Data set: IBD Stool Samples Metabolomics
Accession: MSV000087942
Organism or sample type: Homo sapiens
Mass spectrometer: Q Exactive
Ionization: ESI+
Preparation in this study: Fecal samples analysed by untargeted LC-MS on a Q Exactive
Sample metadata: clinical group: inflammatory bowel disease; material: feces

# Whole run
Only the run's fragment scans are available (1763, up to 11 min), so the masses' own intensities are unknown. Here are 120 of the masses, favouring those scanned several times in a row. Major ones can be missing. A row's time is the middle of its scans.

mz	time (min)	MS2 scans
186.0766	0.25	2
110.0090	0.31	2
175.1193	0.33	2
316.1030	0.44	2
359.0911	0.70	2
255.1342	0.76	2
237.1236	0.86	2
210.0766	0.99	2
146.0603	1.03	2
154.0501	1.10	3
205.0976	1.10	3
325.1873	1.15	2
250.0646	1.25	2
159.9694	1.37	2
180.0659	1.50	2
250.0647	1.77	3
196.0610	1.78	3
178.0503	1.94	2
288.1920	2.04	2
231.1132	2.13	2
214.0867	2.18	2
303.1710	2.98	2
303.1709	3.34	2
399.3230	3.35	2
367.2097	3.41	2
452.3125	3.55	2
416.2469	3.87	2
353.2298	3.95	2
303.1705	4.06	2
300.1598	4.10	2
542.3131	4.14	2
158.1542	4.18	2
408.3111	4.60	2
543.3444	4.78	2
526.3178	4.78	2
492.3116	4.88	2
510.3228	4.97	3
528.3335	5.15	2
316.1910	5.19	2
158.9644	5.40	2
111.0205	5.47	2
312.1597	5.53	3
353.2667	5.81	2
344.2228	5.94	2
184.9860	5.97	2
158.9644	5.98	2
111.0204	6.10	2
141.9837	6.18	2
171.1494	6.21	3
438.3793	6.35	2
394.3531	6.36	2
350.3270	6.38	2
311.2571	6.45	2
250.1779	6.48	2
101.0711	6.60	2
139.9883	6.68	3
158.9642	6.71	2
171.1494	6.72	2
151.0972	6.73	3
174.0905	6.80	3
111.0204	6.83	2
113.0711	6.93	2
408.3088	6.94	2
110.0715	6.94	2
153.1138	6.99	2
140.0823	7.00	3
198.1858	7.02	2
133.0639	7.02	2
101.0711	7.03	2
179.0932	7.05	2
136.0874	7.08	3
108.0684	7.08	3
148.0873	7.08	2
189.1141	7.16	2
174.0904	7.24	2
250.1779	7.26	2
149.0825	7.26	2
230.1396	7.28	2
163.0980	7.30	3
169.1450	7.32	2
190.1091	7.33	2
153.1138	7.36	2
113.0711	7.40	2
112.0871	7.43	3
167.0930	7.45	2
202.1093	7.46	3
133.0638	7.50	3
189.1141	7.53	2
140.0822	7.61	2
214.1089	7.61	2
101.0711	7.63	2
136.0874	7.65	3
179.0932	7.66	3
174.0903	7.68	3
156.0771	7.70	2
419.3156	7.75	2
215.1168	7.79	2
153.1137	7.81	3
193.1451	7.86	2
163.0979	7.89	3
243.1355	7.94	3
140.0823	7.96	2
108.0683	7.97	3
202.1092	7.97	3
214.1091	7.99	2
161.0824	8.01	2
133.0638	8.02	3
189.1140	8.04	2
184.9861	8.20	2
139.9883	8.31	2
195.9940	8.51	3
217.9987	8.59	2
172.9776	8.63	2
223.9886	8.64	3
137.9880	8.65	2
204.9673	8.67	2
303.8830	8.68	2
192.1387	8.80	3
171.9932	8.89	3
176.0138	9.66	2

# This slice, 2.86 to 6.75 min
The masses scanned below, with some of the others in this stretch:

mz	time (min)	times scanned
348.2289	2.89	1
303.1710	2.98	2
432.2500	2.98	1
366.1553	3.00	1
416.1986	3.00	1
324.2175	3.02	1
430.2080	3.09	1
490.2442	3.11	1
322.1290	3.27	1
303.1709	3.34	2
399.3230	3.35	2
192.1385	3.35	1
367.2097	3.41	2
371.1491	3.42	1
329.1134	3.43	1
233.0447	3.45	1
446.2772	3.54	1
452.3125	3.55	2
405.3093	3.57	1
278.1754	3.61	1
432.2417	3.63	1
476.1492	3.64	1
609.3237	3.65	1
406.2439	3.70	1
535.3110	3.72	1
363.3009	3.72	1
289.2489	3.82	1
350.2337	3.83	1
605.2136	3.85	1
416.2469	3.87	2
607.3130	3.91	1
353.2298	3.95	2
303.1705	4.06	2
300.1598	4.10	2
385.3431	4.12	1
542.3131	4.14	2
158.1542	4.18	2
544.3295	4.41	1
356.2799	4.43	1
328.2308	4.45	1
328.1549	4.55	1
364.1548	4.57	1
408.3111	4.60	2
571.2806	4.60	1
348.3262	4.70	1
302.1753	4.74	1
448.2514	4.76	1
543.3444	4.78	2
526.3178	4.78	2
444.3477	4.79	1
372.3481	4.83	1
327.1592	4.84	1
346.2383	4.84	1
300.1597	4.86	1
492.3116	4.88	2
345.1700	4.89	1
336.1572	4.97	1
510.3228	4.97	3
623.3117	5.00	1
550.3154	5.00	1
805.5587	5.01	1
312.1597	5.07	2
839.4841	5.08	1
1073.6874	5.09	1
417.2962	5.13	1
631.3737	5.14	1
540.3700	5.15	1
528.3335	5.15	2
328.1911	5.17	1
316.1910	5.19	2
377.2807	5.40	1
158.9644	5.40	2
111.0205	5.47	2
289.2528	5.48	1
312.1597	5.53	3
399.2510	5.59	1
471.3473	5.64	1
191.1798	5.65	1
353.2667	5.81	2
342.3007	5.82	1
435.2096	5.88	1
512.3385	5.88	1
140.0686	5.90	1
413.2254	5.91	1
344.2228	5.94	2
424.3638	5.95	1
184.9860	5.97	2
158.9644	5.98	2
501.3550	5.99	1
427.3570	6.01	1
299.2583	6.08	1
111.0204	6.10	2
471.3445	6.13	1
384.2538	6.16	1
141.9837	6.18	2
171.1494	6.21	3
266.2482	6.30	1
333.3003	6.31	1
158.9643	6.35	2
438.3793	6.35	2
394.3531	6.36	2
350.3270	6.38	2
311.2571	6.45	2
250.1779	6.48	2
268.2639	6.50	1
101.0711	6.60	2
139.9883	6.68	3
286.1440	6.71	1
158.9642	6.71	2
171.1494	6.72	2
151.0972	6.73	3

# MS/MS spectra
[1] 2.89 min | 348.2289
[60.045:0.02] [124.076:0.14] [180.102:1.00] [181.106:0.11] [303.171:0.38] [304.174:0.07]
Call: Mass differences fit C2H7N to 303.171. Tentative formulas, best first: C19H30N3O3+, score 0.83. Top candidate: [M+H]+ of C19H29N3O3. Assuming C19H30N3O3+: fragments: 303.171 C17H23N2O3+, 180.102 C10H14NO2+.

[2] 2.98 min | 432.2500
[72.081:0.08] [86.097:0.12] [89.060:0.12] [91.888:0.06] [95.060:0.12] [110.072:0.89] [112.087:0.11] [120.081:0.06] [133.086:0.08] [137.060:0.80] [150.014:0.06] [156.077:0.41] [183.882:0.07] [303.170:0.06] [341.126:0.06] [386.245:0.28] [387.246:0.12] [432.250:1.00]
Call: Mass differences fit CH2O2 to 386.245. Fragment formulas: 156.077 C6H10N3O2+, 137.060 C8H9O2+, 110.072 C5H8N3+. Ion C23H34N3O5+, likely [M+H]+ of C23H33N3O5; structure open. Estimated probability 0.70.
Ranked candidates for C23H33N3O5 [M+H]+: COc1cc(CCCCCCCCCC(=O)NC(Cc2cnc[nH]2)C(=O)O)ccc1O (in silico): 6%; O=C(CCCCCCCCCCc1ccc(O)c(O)c1)NC(Cc1cnc[nH]1)C(=O)O (in silico): 3%; CCCCCC(CC(=O)CCc1ccc(O)c(OC)c1)n1cnc(CC(N)C(=O)O)c1 (in silico): 3%; none of these: 88%

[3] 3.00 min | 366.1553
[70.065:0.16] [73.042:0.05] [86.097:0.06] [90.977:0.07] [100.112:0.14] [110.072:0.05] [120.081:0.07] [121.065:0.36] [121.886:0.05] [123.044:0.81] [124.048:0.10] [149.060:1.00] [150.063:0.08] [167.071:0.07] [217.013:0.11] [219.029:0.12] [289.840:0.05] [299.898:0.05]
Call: Fragment formulas: 149.060 C9H9O2+, 123.044 C7H7O2+, 121.065 C8H9O+. Ion C18H24NO7+, likely [M+NH4]+ of C18H20O7; structure open. Estimated probability 0.89.

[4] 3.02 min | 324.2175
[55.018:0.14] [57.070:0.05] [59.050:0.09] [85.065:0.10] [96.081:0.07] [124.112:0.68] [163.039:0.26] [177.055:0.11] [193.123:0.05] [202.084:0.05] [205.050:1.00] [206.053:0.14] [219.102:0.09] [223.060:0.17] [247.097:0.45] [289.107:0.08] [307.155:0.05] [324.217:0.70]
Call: The ion is C18H30NO4+. This scan alone may not settle the call.

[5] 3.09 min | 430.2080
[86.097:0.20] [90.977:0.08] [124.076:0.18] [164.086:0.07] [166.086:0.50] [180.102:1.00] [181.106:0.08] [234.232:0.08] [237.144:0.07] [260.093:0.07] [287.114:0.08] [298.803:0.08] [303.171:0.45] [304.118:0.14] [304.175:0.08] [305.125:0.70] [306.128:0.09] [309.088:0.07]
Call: By mass alone: 124.076 C7H10NO+, 86.097 C5H12N+.

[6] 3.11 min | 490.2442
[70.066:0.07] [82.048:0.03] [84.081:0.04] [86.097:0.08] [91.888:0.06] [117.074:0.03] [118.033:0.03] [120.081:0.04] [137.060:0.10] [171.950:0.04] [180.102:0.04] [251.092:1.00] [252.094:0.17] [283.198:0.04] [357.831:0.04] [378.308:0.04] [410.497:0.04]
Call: Tentative formulas, best first: C26H36NO8+, score 0.73. Assuming C26H36NO8+: fragment formulas: 251.092 C13H15O5+, 180.102 C10H14NO2+, 137.060 C8H9O2+.

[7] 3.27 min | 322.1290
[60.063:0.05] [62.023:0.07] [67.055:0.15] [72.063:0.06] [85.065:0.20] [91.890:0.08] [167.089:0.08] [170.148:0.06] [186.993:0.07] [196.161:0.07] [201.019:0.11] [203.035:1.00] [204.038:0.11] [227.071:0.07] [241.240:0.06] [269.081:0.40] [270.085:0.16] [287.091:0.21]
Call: Mass differences fit H2O + NH3 to 287.091. Fragments: 287.091 C16H15O5+, 269.081 C16H13O4+, 203.035 C11H7O4+. [M+NH4]+ of C16H16O6; best candidate, uncertain: Heraclenol, CC(C)(O)C(O)COc1c2occc2cc2ccc(=O)oc12. Estimated probability 0.60. Class: Coumarins and derivatives.
Ranked candidates for C16H16O6 [M+NH4]+: Heraclenol, CC(C)(O)C(O)COc1c2occc2cc2ccc(=O)oc12: 60%; Oxypeucedanin, CC(C)(O)C(O)COc1c2ccoc2cc2oc(=O)ccc12: 14%; none of these: 26%

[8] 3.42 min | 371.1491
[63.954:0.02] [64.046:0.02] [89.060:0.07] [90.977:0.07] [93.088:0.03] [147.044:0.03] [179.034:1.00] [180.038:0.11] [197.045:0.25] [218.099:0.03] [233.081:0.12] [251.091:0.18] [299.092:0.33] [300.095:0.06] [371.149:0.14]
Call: Assigned product ions: 299.092 C17H15O5+, 251.091 C13H15O5+, 233.081 C13H13O4+, 197.045 C9H9O5+, 179.034 C9H7O4+. The ion is C21H23O6+. Estimated probability 1.00.

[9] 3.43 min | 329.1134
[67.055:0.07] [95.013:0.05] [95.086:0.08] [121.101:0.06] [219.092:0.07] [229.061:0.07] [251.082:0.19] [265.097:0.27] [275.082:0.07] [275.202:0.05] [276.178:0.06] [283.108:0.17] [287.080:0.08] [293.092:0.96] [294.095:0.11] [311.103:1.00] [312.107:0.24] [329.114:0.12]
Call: Assigned ions: 311.103 C17H15N2O4+, 293.092 C17H13N2O3+, 283.108 C16H15N2O3+, 265.097 C16H13N2O2+, 251.082 C15H11N2O2+, 95.086 C7H11+. Ion C17H17N2O5+, likely [M+H]+ of C17H16N2O5; structure open. Estimated probability 0.95. Class: Harmala alkaloids.
Ranked candidates for C17H16N2O5 [M+H]+: O=C(O)c1cc2c([nH]c3ccccc32)c(C(=O)CCC(O)CO)n1 (in silico): 17%; none of these: 83%

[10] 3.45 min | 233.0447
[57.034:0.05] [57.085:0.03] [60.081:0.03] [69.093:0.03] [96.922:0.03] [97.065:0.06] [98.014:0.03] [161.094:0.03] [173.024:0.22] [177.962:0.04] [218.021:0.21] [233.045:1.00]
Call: The ion is C12H9O5+. Estimated probability 0.92.
Ranked candidates for C12H8O5 [M+H]+: 5-Hydroxyxanthotoxin, COc1c2occc2c(O)c2ccc(=O)oc12: 17%; 8-Hydroxybergapten, COc1c2ccoc2c(O)c2oc(=O)ccc12: 16%; none of these: 67%

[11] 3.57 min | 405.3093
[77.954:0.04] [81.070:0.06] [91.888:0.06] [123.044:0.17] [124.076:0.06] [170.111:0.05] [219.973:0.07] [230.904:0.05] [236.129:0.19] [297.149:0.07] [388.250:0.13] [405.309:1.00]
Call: The ion is C22H42N2NaO3+. This ion alone may not settle the call.

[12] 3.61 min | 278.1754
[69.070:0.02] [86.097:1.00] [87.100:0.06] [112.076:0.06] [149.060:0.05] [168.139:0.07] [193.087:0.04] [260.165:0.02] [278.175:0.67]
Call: Peaks explained: 168.139 C10H18NO+, 149.060 C9H9O2+, 112.076 C6H10NO+, 86.097 C5H12N+. The ion is C16H24NO3+. Estimated probability 1.00. Class: Piperidines.

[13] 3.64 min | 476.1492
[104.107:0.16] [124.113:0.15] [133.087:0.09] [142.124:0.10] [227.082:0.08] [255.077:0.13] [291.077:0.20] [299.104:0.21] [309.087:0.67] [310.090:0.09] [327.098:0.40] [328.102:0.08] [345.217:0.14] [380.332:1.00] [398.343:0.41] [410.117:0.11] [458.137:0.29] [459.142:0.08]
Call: By mass alone: 124.113 C8H14N+, 104.107 C5H14NO+.

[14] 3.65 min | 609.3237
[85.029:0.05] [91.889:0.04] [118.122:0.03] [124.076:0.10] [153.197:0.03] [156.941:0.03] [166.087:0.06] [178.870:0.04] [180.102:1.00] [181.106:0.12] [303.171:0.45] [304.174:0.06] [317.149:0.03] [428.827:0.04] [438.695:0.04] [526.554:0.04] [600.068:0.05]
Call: By mass alone: 124.076 C7H10NO+, 85.029 C4H5O2+.

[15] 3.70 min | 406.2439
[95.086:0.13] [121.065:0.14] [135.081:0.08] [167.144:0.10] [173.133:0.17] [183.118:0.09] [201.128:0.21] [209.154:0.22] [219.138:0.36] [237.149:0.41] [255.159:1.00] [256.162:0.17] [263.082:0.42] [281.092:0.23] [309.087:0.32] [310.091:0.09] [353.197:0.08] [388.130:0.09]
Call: Assigned product ions: 255.159 C14H23O4+, 219.138 C14H19O2+. Ion C19H36NO8+, likely [M+NH4]+ of C19H32O8; structure open. Estimated probability 0.94.

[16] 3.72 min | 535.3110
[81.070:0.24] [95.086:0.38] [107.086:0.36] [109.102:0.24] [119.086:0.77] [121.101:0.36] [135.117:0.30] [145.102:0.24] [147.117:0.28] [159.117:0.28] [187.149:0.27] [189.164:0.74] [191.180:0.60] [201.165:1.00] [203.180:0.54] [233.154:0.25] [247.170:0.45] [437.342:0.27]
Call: Tentative formulas, best first: C26H47O11+, score 0.57. Top candidate: [M+H]+ of C26H46O11. Assuming C26H47O11+: fragment formulas: 201.165 C15H21+, 191.180 C14H23+, 189.164 C14H21+, 119.086 C9H11+.

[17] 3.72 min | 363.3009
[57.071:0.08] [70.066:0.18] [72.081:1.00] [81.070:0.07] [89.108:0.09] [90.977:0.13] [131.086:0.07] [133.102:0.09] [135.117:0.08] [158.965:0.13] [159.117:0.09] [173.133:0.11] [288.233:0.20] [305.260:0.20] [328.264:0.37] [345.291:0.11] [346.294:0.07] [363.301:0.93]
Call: Ion C22H39N2O2+, likely [M+H]+ of C22H38N2O2; structure open. Estimated probability 0.82.

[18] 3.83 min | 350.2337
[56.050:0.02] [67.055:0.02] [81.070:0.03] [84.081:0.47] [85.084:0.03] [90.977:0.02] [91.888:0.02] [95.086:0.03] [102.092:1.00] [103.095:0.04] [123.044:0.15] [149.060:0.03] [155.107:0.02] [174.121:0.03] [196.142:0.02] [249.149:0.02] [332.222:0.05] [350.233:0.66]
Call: Assigned ions: 123.044 C7H7O2+, 102.092 C5H12NO+, 84.081 C5H10N+. Tentative composition C20H32NO4+. Estimated probability 0.78.

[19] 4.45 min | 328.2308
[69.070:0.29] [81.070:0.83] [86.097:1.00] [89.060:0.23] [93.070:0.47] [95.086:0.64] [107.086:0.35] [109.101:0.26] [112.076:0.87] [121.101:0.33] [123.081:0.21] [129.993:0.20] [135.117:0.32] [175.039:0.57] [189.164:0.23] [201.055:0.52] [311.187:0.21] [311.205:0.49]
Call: Mass differences fit NH3 to 311.205. Tentative composition C18H34NO2S+. Estimated probability 0.78.

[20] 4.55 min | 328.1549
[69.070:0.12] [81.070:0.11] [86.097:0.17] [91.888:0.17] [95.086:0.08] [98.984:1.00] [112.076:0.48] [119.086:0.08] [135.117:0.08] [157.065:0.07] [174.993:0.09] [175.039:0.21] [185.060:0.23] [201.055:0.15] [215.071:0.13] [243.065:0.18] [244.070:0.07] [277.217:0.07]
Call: Peaks explained: 243.065 C14H11O4+, 185.060 C12H9O2+, 175.039 C10H7O3+, 112.076 C6H10NO+. Tentative composition C19H22NO4+. Estimated probability 0.55.

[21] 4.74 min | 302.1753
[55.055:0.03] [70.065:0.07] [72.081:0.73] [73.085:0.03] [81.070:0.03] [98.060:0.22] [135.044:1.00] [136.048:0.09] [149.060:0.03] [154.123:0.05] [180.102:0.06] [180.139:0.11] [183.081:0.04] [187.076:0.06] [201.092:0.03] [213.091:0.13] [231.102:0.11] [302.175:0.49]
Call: Assigned ions: 231.102 C14H15O3+, 213.091 C14H13O2+, 180.139 C11H18NO+, 135.044 C8H7O2+, 98.060 C5H8NO+, 72.081 C4H10N+. The ion is C18H24NO3+. Estimated probability 1.00. Class: Benzodioxoles.

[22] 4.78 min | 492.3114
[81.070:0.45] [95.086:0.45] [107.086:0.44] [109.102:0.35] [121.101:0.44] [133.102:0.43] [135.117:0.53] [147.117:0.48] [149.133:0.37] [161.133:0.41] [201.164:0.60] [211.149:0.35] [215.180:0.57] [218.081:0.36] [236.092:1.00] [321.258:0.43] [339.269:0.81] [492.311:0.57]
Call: Fragments: 339.269 C24H35O+, 236.092 C12H14NO4+. Tentative composition C31H42NO4+. Estimated probability 0.86. Class: Steroids and steroid derivatives.

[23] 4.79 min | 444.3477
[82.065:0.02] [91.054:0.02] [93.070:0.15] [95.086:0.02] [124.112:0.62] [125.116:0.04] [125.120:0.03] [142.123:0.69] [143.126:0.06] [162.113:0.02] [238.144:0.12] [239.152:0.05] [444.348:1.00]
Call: Fragment formulas: 238.144 C13H20NO3+, 142.123 C8H16NO+, 124.112 C8H14N+, 93.070 C7H9+. Tentative composition C28H46NO3+. Estimated probability 0.87.

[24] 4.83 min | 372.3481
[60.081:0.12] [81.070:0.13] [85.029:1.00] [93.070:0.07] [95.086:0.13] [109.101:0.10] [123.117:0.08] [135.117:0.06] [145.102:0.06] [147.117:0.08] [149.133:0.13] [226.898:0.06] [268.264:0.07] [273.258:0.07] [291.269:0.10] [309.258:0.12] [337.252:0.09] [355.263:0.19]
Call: Fragment formulas: 95.086 C7H11+, 85.029 C4H5O2+. Tentative composition C22H46NO3+. Estimated probability 0.76.

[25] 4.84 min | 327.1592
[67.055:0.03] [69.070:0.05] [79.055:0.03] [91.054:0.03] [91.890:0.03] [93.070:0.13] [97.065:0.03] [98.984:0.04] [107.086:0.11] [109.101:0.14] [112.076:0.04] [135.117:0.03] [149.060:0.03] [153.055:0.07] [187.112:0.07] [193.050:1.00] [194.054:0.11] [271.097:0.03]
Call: Assigned ions: 193.050 C10H9O4+, 109.101 C8H13+, 93.070 C7H9+. The ion is C20H23O4+. Estimated probability 1.00.

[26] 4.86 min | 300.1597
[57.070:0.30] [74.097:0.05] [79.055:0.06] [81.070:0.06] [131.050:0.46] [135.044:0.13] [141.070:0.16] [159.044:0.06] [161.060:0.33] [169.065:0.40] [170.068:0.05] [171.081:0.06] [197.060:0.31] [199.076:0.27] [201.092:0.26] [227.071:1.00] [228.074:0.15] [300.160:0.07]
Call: The ion is C18H22NO3+. Estimated probability 1.00. Class: Benzodioxoles.

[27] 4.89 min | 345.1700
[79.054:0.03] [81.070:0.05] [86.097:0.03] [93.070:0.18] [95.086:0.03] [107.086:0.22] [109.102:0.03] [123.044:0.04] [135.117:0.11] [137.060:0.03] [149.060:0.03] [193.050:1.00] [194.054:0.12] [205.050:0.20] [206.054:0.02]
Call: Peaks explained: 205.050 C11H9O4+, 193.050 C10H9O4+, 107.086 C8H11+. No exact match. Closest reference: Anisocoumarin h, CC(C)=CC(O)CC(C)=CCOc1ccc2ccc(=O)oc2c1 ([M+H]+ 315.1591), shifted by +30.0106 (+CH2O). Likely C20H24O5, observed as [M+H]+. The link is tentative.

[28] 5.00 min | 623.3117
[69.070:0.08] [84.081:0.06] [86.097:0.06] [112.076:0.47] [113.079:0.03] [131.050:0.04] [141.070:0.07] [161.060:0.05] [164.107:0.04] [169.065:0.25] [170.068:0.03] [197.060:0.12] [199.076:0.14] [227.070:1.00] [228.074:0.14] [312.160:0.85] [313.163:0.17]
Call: Peaks explained: 312.160 C19H22NO3+, 227.070 C14H11O3+, 112.076 C6H10NO+. The ion is C38H43N2O6+. Estimated probability 0.99. Class: Benzodioxoles.

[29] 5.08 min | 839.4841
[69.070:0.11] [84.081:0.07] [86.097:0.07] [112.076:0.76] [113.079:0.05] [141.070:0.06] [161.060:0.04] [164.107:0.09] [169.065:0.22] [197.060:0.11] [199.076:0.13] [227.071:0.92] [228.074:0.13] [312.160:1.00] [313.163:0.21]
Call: By mass alone: 164.107 C10H14NO+, 112.076 C6H10NO+, 86.097 C5H12N+, 84.081 C5H10N+, 69.070 C5H9+.

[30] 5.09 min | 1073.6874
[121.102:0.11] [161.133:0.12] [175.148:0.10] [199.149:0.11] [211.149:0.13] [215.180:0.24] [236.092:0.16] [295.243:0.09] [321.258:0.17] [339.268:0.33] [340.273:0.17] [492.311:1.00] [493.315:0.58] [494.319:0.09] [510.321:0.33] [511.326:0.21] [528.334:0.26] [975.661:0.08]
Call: By mass alone: 161.133 C12H17+, 121.102 C9H13+.

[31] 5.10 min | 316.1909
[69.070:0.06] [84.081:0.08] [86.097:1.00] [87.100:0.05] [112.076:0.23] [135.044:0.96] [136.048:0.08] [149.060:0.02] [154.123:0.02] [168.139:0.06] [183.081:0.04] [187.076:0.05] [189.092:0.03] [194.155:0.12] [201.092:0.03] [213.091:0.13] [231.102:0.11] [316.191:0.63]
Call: Fragment formulas: 135.044 C8H7O2+, 86.097 C5H12N+. Formula C19H25NO3, ion [M+H]+. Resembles piperettine (O=C(CCCCC=Cc1ccc2c(c1)OCO2)N1CCCCC1) but not peak for peak; possibly an isomer. Class: Benzodioxoles.

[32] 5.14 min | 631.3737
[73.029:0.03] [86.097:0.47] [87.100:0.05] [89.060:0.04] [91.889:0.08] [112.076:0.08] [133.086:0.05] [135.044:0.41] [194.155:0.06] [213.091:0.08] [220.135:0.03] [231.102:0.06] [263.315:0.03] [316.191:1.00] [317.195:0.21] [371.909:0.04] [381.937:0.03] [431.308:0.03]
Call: Elutes with scan 31, and the two masses fit one molecule, C19H25NO3, as [M+H]+ there and [2M+H]+ here. That would make the ion C38H51N2O6+.

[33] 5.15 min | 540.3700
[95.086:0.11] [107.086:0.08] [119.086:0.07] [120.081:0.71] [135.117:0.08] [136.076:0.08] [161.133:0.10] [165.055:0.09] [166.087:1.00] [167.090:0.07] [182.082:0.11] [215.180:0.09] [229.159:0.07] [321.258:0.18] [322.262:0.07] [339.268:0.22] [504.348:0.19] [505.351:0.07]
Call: Peaks explained: 166.087 C9H12NO2+, 120.081 C8H10N+. Neutral formula C33H49NO5 ([M+H]+); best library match Phe-DCA, SMILES CC(CCC(=O)NC(Cc1ccccc1)C(=O)O)C1CCC2C3CCC4CC(O)CCC4(C)C3CC(O)C12C. Could also be Phenylalanine conjugated chenodeoxycholic acid (CC(CCC(=O)NC(Cc1ccccc1)C(=O)O)C1CCC2C3C(O)CC4CC(O)CCC4(C)C3CCC12C).

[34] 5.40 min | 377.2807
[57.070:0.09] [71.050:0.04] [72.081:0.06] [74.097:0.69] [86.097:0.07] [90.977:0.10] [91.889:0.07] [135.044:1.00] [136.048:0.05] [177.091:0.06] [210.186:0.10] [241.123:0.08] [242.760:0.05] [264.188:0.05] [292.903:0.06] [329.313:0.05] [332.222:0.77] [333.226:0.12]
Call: Mass differences fit C2H7N to 332.222. Fragments: 332.222 C20H30NO3+, 210.186 C13H24NO+, 135.044 C8H7O2+, 86.097 C5H12N+, 74.097 C4H12N+, 57.070 C4H9+. Tentative composition C22H37N2O3+. Estimated probability 0.51.

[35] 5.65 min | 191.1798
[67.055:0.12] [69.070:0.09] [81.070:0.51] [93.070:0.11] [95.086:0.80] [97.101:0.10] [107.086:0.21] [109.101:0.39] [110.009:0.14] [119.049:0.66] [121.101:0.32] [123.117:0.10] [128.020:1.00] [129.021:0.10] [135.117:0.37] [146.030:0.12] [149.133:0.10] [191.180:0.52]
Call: Mass differences fit C3H6 to 149.133, C4H8 to 135.117, C5H8 to 123.117. Peaks explained: 135.117 C10H15+, 109.101 C8H13+, 95.086 C7H11+, 81.070 C6H9+. Tentative composition C14H23+. Estimated probability 0.80.

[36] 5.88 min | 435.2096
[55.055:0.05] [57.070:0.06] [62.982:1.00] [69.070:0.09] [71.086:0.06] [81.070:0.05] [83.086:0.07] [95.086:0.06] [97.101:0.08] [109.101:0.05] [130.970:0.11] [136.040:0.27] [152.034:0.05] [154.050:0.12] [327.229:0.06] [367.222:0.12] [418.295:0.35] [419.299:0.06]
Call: By mass alone: 154.050 C7H8NO3+, 97.101 C7H13+, 95.086 C7H11+, 83.086 C6H11+, 69.070 C5H9+.

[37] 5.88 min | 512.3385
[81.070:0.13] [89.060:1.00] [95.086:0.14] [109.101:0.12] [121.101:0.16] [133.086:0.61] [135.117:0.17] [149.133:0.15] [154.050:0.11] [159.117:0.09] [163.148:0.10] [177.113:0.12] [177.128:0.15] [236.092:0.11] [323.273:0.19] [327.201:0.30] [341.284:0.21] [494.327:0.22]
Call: Mass differences fit H2O to 494.327. Ion C31H46NO5+, likely [M+H]+ of C31H45NO5; structure open. Estimated probability 0.83. Class: Steroids and steroid derivatives. This scan alone may not settle the call.
Ranked candidates for C31H45NO5 [M+H]+: CC(CCC(=O)Nc1ccc(O)c(C(=O)O)c1)C1CCC2C3CCC4CC(O)CCC4(C)C3CCC12C (in silico): 16%; CC(CCC(=O)Nc1ccc(O)c(C(=O)O)c1)C1CCC2C3C(O)CC4CCCCC4(C)C3CCC12C: 4%; none of these: 80%

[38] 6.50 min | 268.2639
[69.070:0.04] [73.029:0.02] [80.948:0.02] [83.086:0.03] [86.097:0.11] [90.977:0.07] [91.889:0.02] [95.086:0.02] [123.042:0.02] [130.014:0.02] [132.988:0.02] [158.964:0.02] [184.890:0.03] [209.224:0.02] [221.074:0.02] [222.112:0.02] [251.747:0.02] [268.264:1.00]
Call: Assigned ions: 95.086 C7H11+, 86.097 C5H12N+, 83.086 C6H11+, 69.070 C5H9+. Tentative composition C17H34NO+.

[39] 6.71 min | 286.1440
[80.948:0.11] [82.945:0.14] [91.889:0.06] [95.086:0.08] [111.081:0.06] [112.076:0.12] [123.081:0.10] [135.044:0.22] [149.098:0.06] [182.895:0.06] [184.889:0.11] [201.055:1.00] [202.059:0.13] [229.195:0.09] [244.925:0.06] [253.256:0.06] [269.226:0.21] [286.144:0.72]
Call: [M+H]+ of C17H19NO3, probably Piperine, O=C(C=CC=Cc1ccc2c(c1)OCO2)N1CCCCC1. Estimated probability 0.84. Class: Benzodioxoles. This scan alone may not settle the call.
Ranked candidates for C17H19NO3 [M+H]+: Piperine, O=C(C=CC=Cc1ccc2c(c1)OCO2)N1CCCCC1: 84%; none of these: 16%

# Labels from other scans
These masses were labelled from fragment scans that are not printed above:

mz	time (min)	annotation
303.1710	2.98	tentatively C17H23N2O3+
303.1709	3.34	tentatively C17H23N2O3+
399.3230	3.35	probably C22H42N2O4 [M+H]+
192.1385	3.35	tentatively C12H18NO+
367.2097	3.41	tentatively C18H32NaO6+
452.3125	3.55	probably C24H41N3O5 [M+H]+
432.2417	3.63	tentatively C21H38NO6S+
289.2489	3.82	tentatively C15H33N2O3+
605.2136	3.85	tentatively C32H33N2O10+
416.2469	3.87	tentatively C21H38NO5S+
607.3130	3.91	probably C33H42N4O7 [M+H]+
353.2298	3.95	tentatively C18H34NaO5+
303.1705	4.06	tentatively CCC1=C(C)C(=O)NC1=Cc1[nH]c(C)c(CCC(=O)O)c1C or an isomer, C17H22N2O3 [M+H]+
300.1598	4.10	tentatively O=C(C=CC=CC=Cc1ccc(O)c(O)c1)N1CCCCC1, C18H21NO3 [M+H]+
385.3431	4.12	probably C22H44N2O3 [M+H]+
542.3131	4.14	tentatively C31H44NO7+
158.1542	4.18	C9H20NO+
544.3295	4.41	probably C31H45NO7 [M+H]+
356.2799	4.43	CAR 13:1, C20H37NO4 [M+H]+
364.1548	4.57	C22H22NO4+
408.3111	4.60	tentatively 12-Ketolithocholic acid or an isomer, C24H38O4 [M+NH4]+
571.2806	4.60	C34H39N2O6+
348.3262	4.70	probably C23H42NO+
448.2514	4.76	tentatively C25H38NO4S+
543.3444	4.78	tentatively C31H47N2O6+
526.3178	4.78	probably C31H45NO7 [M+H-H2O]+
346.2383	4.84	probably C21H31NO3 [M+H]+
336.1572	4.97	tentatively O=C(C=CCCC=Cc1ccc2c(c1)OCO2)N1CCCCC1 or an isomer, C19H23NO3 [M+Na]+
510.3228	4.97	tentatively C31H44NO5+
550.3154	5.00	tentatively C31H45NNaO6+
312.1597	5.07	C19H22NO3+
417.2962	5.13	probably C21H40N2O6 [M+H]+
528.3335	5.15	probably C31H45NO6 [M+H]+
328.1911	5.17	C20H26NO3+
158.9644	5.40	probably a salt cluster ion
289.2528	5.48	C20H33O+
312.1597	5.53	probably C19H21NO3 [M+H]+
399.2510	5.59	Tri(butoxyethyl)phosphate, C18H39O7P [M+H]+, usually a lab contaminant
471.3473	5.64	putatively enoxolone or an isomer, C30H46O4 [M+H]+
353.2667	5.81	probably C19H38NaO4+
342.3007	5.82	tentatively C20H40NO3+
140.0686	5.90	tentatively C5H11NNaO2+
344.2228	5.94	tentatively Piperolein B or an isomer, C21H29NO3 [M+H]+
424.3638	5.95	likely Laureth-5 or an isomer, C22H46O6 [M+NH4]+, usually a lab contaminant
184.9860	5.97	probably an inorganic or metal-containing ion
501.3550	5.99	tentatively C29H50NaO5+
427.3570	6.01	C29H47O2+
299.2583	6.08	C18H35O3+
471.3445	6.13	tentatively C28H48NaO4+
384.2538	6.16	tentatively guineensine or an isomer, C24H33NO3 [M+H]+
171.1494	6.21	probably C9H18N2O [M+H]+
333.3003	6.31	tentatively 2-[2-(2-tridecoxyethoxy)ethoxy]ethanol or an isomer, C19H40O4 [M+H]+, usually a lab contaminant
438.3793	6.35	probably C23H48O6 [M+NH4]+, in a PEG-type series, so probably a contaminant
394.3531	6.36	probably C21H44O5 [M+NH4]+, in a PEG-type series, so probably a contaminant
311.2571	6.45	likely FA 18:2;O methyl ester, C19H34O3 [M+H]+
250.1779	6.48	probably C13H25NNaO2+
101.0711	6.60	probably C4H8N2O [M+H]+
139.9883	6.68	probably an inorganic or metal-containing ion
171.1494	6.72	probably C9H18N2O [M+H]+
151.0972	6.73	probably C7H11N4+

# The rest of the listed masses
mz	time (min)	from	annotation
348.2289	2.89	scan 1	unlabelled
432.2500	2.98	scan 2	probably C23H33N3O5 [M+H]+
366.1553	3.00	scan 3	probably C18H20O7 [M+NH4]+
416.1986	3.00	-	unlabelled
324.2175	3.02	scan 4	probably C18H30NO4+
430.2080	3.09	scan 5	unlabelled
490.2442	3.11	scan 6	unlabelled
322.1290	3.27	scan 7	tentatively Heraclenol, C16H16O6 [M+NH4]+
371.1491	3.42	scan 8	C21H23O6+
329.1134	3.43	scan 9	probably C17H16N2O5 [M+H]+
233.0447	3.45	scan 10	C12H9O5+
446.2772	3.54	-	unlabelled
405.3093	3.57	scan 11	probably C22H42N2NaO3+
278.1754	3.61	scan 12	C16H24NO3+
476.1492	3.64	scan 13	unlabelled
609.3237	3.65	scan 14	unlabelled
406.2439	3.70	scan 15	probably C19H32O8 [M+NH4]+
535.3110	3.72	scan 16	unlabelled
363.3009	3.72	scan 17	probably C22H38N2O2 [M+H]+
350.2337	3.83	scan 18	tentatively C20H32NO4+
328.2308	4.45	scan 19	tentatively C18H34NO2S+
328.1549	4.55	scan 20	tentatively C19H22NO4+
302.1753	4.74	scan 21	C18H24NO3+
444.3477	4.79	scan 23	tentatively C28H46NO3+
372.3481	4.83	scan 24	tentatively C22H46NO3+
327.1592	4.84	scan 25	C20H23O4+
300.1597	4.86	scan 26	C18H22NO3+
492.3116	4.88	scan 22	tentatively C31H42NO4+
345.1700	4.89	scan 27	probably C20H24O5 [M+H]+
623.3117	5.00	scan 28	C38H43N2O6+
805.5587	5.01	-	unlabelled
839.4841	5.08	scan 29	unlabelled
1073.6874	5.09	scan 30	unlabelled
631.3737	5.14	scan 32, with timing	probably [2M+H]+ of the molecule that gives 316.1910 (tentatively piperettine or an isomer)
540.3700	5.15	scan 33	putatively Phe-DCA or an isomer, C33H49NO5 [M+H]+
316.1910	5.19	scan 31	tentatively piperettine or an isomer, C19H25NO3 [M+H]+
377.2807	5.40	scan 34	tentatively C22H37N2O3+
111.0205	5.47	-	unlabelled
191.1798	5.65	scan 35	tentatively C14H23+
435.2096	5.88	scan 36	unlabelled
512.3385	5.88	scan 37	probably C31H45NO5 [M+H]+
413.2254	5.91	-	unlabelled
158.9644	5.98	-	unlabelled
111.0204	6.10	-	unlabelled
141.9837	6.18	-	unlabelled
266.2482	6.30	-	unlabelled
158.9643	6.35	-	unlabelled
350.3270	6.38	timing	probably [M+NH4]+ of the molecule that gives 333.3003 (tentatively 2-[2-(2-tridecoxyethoxy)ethoxy]ethanol or an isomer), usually a lab contaminant
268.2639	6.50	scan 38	tentatively C17H34NO+
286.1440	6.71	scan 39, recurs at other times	likely Piperine, C17H19NO3 [M+H]+ (perhaps background, or a peak's tail)
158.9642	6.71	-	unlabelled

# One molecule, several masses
- At 5.19 min, 2 masses probably come from one molecule, tentatively piperettine or an isomer (C19H25NO3): 316.1910 [M+H]+ and 631.3737 [2M+H]+.
- At 6.31 min, 2 masses probably come from one molecule, tentatively 2-[2-(2-tridecoxyethoxy)ethoxy]ethanol or an isomer (C19H40O4), usually a lab contaminant: 333.3003 [M+H]+ and 350.3270 [M+NH4]+.